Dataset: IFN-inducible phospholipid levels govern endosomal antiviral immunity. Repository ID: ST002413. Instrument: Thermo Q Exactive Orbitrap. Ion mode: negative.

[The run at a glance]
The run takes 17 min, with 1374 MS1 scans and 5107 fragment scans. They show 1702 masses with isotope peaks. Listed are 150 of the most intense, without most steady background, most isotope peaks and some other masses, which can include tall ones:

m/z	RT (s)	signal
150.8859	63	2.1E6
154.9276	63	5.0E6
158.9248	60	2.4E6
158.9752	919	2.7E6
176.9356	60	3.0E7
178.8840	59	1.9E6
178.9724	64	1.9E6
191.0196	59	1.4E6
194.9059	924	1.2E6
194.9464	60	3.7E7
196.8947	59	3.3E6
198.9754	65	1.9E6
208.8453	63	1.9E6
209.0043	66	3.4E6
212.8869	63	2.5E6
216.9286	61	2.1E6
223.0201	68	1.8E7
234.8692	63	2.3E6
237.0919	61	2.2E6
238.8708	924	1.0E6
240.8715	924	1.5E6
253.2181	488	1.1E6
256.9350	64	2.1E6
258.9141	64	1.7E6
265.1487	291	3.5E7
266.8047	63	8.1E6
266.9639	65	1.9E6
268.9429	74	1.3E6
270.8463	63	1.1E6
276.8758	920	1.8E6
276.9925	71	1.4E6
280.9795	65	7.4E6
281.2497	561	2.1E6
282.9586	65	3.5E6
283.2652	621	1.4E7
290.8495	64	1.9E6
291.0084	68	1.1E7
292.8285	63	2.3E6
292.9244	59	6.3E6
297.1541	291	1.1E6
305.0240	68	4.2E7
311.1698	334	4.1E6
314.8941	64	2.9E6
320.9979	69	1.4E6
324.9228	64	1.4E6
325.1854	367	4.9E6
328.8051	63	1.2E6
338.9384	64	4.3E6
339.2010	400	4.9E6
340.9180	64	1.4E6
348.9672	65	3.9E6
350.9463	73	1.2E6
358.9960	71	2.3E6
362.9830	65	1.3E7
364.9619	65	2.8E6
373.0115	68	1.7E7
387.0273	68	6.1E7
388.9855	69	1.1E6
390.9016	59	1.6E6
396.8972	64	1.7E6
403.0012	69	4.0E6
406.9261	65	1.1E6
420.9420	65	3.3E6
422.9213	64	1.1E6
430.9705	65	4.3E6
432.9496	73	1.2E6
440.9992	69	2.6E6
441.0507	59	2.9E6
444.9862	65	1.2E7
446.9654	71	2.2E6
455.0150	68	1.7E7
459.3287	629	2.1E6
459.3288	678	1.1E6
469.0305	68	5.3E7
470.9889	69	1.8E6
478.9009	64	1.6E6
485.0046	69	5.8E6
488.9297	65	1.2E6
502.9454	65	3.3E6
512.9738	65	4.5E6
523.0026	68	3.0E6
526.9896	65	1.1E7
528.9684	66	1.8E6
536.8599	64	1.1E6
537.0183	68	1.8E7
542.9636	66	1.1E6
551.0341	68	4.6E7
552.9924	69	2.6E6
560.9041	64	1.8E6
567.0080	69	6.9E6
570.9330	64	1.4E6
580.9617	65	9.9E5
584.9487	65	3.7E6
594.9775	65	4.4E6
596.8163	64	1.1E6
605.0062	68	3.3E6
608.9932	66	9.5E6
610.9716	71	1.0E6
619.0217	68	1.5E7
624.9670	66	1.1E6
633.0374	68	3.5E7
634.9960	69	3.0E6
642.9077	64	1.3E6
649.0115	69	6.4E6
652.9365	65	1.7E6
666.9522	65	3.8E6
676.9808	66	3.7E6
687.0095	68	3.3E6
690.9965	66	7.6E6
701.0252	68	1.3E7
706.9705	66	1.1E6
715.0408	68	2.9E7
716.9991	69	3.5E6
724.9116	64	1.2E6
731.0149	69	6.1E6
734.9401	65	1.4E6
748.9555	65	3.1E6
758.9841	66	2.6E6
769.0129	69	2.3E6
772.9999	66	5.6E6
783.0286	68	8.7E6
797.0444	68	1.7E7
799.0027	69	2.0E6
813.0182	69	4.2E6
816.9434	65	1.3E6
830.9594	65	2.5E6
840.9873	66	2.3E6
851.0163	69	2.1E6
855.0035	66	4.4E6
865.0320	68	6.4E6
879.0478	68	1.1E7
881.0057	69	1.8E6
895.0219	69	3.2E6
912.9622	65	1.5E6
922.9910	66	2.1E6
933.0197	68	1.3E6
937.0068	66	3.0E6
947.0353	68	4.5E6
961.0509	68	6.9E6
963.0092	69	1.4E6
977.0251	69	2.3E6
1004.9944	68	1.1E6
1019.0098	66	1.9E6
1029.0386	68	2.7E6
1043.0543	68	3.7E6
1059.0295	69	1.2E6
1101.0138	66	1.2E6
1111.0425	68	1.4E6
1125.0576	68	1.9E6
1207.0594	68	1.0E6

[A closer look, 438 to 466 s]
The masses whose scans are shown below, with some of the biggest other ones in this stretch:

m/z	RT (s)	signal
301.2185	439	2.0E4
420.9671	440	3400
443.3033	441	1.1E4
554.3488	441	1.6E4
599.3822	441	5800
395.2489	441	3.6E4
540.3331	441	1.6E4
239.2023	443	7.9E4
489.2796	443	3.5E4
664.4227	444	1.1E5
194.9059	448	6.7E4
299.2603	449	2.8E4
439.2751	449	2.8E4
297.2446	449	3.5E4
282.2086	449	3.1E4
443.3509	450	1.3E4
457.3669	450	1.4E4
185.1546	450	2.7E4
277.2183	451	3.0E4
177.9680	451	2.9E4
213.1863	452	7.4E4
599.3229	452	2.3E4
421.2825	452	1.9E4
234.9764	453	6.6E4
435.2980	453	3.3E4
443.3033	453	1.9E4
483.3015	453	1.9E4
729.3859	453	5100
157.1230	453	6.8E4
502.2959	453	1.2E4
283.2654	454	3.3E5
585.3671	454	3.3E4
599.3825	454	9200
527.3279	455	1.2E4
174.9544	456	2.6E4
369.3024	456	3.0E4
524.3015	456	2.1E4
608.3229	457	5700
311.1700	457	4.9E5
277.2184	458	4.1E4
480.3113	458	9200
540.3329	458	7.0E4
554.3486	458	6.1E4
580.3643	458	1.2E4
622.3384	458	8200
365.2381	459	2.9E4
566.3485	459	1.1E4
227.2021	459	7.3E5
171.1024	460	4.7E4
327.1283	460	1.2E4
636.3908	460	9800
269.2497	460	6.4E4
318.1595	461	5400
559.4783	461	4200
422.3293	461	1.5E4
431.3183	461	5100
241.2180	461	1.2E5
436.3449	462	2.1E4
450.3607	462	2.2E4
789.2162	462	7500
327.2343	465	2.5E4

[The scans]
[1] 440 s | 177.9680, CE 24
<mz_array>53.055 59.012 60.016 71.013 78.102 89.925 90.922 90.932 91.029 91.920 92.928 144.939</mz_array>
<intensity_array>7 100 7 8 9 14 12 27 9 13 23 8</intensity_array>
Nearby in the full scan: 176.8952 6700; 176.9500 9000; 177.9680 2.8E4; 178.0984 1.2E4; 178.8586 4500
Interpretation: Reads as inorganic or metal-containing ion. (p = 0.80)

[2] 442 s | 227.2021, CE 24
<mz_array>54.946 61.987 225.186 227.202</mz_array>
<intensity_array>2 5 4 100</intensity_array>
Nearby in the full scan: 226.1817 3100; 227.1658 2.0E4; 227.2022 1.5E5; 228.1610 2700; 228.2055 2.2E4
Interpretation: Best ion formula, uncertain: C14H27O2-.

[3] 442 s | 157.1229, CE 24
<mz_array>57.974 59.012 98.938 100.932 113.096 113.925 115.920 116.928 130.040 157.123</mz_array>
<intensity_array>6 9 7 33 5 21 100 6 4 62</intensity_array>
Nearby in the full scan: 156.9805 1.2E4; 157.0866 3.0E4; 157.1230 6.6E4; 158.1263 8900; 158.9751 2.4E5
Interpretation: Best ion formula, uncertain: C9H17O2-. Much of the strong signal is not assigned to this ion.

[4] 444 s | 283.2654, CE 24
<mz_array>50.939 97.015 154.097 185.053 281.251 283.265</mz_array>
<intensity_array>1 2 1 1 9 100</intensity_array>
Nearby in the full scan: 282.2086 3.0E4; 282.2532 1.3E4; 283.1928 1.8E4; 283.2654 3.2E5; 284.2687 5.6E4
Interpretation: The ion is C18H35O2-. A better scan would help confirm this.

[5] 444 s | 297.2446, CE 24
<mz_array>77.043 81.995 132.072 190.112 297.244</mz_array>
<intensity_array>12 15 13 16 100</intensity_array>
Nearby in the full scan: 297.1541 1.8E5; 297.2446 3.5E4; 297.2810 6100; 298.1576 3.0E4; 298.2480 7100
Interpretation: Best ion formula, uncertain: C18H33O3-. A better scan would help confirm this. The spectrum may be mixed.

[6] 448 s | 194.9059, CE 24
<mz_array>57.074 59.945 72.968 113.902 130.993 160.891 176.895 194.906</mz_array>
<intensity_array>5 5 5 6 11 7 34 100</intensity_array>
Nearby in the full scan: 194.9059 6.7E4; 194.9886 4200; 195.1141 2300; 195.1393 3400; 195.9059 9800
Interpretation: Reads as inorganic or metal-containing ion. (p = 0.65)

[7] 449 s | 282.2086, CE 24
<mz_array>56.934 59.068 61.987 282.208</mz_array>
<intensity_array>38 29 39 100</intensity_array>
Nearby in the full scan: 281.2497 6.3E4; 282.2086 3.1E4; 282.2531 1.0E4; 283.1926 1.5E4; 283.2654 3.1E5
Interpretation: The ion is C16H28NO3-. A better scan would help confirm this.

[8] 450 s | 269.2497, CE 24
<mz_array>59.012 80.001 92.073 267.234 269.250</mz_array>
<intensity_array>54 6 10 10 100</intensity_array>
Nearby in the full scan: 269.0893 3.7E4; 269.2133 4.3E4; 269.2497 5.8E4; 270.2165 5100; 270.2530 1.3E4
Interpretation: Likely formula C17H34O2 ([M-H]-, ion C17H33O2-). (p = 0.97).
Peak assignments:
- 59.012: C2H3O2-
- 269.250: C17H33O2- (precursor)

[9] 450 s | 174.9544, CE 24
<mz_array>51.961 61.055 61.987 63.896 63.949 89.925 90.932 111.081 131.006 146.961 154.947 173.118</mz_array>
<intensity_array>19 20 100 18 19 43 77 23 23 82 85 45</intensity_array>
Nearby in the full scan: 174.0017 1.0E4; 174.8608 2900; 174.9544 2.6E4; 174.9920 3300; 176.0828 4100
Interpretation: Reads as inorganic or metal-containing ion. (p = 0.80)

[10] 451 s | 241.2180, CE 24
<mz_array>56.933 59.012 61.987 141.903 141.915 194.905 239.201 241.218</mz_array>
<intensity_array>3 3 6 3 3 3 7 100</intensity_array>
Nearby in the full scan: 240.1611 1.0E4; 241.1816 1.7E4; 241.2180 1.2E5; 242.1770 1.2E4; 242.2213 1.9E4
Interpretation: Best ion formula, uncertain: C15H29O2-.

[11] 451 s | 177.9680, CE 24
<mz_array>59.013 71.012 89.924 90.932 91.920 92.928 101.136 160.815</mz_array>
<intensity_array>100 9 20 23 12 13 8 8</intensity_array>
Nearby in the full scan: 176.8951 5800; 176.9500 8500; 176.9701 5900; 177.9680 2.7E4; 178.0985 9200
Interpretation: Reads as inorganic or metal-containing ion. (p = 0.80)

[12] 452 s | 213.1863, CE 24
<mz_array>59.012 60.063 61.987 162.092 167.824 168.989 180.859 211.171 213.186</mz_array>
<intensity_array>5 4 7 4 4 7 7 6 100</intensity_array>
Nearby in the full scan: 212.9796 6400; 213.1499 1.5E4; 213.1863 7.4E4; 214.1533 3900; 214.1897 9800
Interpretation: Best ion formula, uncertain: C13H25O2-. A better scan would help confirm this.

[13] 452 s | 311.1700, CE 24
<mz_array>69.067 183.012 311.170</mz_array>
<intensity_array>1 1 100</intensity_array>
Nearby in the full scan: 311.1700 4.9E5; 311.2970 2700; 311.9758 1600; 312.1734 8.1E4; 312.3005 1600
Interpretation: Best ion formula, uncertain: C17H27O3S-. A better scan would help confirm this. (p = 0.79).
Possible structures for C17H28O3S [M-H]- (probability):
- C11-LAS, CCCCCCC(CCCC)c1ccc(S(=O)(=O)O)cc1, p=17%
- 4-undecan-3-ylbenzenesulfonic acid, CCCCCCCCC(CC)c1ccc(S(=O)(=O)O)cc1, p=5%
- not listed, p=78%
Peak assignments:
- 183.012: C8H7O3S- (loss of C9H20)
- 311.170: C17H27O3S- (precursor)

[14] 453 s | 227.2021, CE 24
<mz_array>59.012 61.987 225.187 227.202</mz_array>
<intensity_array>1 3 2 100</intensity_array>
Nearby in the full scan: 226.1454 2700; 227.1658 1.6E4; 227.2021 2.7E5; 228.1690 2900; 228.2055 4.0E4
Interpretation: Best ion formula, uncertain: C14H27O2-. A better scan would help confirm this.

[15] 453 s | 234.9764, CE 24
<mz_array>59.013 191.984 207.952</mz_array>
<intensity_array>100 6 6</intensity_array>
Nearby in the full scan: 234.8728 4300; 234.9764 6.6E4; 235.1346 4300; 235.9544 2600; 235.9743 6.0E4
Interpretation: Ranked ion formulas (unconfirmed): C6H4ClN2O6- 0.74.

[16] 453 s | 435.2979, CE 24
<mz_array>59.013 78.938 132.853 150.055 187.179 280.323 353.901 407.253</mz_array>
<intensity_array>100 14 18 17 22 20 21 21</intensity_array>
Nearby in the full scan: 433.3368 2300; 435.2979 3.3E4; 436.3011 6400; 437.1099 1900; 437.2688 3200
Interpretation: Ranked ion formulas (unconfirmed): C22H43O8- 0.14.

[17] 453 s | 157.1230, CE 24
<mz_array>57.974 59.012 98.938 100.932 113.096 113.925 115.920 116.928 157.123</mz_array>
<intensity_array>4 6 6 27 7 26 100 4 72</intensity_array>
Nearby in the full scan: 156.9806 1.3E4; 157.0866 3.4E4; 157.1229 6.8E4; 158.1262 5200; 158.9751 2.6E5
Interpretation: Best ion formula, uncertain: C9H17O2-. Much of the strong signal is not assigned to this ion.

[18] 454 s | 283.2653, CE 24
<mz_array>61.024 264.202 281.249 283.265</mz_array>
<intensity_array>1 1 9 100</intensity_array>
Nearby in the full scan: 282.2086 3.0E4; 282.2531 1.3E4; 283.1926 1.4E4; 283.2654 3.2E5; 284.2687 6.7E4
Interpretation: Likely formula C18H36O2 ([M-H]-, ion C18H35O2-).

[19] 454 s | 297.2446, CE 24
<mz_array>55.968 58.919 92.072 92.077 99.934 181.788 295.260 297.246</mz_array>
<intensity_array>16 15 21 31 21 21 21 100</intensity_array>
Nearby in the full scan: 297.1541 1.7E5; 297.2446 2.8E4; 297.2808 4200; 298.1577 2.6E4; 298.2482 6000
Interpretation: Best ion formula, uncertain: C18H33O3-. A better scan would help confirm this. The spectrum may be mixed.

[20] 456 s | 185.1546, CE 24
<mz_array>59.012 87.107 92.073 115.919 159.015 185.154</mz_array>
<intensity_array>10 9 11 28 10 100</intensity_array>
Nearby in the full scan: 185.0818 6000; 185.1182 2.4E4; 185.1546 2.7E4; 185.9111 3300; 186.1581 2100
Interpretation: Best ion formula, uncertain: C11H21O2-. A better scan would help confirm this. The spectrum may be mixed.

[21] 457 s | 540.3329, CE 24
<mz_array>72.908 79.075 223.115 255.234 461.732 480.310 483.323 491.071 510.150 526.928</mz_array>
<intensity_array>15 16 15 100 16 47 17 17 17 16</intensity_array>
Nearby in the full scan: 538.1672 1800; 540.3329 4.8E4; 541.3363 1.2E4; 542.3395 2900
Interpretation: LPC 16:0, C24H50NO7P, [M+HCOO]-; lysophosphatidylcholine by its class-specific fragments.
Peak assignments:
- 223.115: C16H15O-
- 255.234: C16H31O2-
- 480.310: C23H47NO7P- (loss of C2H4O2)

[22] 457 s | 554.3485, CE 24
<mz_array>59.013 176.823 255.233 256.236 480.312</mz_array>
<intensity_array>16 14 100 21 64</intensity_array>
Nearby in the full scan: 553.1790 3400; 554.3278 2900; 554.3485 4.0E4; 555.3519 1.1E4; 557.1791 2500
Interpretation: Likely the lipid LPC 16:0 (C24H50NO7P, [M+CH3COO]-). (p = 0.73).
Peak assignments:
- 59.013: C2H3O2-
- 255.233: C16H31O2-
- 480.312: C23H47NO7P- (loss of C3H6O2)

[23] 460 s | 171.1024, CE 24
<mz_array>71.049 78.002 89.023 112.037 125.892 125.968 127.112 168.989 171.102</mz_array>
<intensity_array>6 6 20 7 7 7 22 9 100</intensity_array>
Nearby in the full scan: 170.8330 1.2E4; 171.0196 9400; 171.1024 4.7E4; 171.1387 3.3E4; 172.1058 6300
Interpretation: Best ion formula, uncertain: C9H15O3-. A better scan would help confirm this. (p = 0.89) The spectrum may be mixed.
Peak assignments:
- 89.023: C3H5O3- (loss of C6H10)
- 127.112: C8H15O- (loss of CO2)
- 171.102: C9H15O3- (precursor)

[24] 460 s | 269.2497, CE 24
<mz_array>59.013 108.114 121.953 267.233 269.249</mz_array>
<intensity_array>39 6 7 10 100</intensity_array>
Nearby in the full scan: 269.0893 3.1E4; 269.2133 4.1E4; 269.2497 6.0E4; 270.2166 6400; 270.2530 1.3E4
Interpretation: Best ion formula, uncertain: C17H33O2-. (p = 0.72) The spectrum may be mixed.
Peak assignments:
- 59.013: C2H3O2-
- 269.249: C17H33O2- (precursor)

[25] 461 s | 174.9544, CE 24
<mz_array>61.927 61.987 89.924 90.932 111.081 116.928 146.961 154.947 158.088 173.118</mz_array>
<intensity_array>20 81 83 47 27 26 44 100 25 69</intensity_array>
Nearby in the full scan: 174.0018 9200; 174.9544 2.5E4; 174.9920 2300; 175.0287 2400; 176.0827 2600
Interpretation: Reads as inorganic or metal-containing ion. (p = 0.80)

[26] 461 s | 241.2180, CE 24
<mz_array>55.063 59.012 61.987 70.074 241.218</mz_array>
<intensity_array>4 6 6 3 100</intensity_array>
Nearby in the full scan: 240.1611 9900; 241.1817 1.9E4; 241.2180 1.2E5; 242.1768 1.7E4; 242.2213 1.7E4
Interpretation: Best ion formula, uncertain: C15H29O2-.

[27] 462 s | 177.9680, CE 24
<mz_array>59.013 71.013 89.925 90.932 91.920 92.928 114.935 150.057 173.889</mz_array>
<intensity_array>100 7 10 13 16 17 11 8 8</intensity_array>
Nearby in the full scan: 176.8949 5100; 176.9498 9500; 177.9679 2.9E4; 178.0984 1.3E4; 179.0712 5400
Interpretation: Reads as inorganic or metal-containing ion. (p = 0.80)

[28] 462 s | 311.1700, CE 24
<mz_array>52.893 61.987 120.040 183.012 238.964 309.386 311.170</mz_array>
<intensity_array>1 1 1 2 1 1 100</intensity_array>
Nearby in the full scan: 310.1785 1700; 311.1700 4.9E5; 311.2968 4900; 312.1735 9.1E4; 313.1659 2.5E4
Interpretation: Best ion formula, uncertain: C17H27O3S-. A better scan would help confirm this.

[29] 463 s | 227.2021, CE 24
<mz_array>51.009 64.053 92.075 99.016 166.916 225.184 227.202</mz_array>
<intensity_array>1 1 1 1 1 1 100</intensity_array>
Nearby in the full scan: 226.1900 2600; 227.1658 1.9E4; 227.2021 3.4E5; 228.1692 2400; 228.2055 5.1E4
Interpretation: Best ion formula, uncertain: C14H27O2-. A better scan would help confirm this.

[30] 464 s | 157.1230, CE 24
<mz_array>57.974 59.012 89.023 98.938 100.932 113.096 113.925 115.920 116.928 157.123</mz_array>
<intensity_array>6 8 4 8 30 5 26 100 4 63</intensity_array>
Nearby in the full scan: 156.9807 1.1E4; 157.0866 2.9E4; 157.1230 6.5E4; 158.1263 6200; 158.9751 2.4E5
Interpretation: Best ion formula, uncertain: C9H17O2-. Much of the strong signal is not assigned to this ion.

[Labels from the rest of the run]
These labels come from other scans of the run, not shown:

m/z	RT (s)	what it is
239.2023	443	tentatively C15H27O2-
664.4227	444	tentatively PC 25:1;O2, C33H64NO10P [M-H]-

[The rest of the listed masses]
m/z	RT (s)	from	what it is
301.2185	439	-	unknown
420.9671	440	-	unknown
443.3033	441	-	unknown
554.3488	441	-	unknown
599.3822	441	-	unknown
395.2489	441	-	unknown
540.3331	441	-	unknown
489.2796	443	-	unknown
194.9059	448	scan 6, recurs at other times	probably an inorganic or metal-containing ion (perhaps background, or a peak's tail)
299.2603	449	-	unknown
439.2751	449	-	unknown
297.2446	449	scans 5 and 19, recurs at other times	tentatively C18H33O3- (the spectrum may be mixed) (perhaps background, or a peak's tail)
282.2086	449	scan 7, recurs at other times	probably C16H28NO3- (perhaps background, or a peak's tail)
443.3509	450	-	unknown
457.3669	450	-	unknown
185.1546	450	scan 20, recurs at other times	tentatively C11H21O2- (the spectrum may be mixed) (perhaps background, or a peak's tail)
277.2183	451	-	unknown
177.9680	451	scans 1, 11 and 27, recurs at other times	probably an inorganic or metal-containing ion (perhaps background, or a peak's tail)
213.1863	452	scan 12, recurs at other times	tentatively C13H25O2- (perhaps background, or a peak's tail)
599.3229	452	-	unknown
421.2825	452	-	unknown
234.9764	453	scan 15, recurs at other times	unknown (perhaps background, or a peak's tail)
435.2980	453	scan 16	unknown
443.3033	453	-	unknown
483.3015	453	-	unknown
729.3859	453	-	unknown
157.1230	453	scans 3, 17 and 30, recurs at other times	tentatively C9H17O2- (the spectrum may be mixed) (perhaps background, or a peak's tail)
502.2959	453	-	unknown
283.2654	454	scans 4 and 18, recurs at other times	probably C18H36O2 [M-H]- (perhaps background, or a peak's tail)
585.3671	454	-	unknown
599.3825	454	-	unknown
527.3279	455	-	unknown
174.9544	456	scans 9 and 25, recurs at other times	probably an inorganic or metal-containing ion (perhaps background, or a peak's tail)
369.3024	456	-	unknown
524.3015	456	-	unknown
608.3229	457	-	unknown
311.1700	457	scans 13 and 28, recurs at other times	tentatively C17H27O3S- (perhaps background, or a peak's tail)
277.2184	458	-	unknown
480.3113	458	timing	probably an in-source fragment of the molecule that gives 540.3329 (LPC 16:0)
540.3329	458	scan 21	LPC 16:0, C24H50NO7P [M+HCOO]-
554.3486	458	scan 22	likely LPC 16:0, C24H50NO7P [M+CH3COO]-
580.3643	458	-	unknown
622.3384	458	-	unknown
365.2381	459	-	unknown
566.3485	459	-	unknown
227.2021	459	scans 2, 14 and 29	tentatively C14H27O2-
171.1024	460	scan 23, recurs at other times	tentatively C9H15O3- (the spectrum may be mixed) (perhaps background, or a peak's tail)
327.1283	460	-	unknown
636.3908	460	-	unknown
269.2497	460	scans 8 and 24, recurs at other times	probably C17H34O2 [M-H]- (perhaps background, or a peak's tail)
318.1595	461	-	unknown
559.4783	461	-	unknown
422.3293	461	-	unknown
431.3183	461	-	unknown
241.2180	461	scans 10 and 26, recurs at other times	tentatively C15H29O2- (perhaps background, or a peak's tail)
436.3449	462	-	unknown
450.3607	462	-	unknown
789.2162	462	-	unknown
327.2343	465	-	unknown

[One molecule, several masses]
- At 458 s, 2 masses probably come from one molecule, LPC 16:0 (C24H50NO7P): 540.3329 [M+HCOO]- and 480.3113 fragment.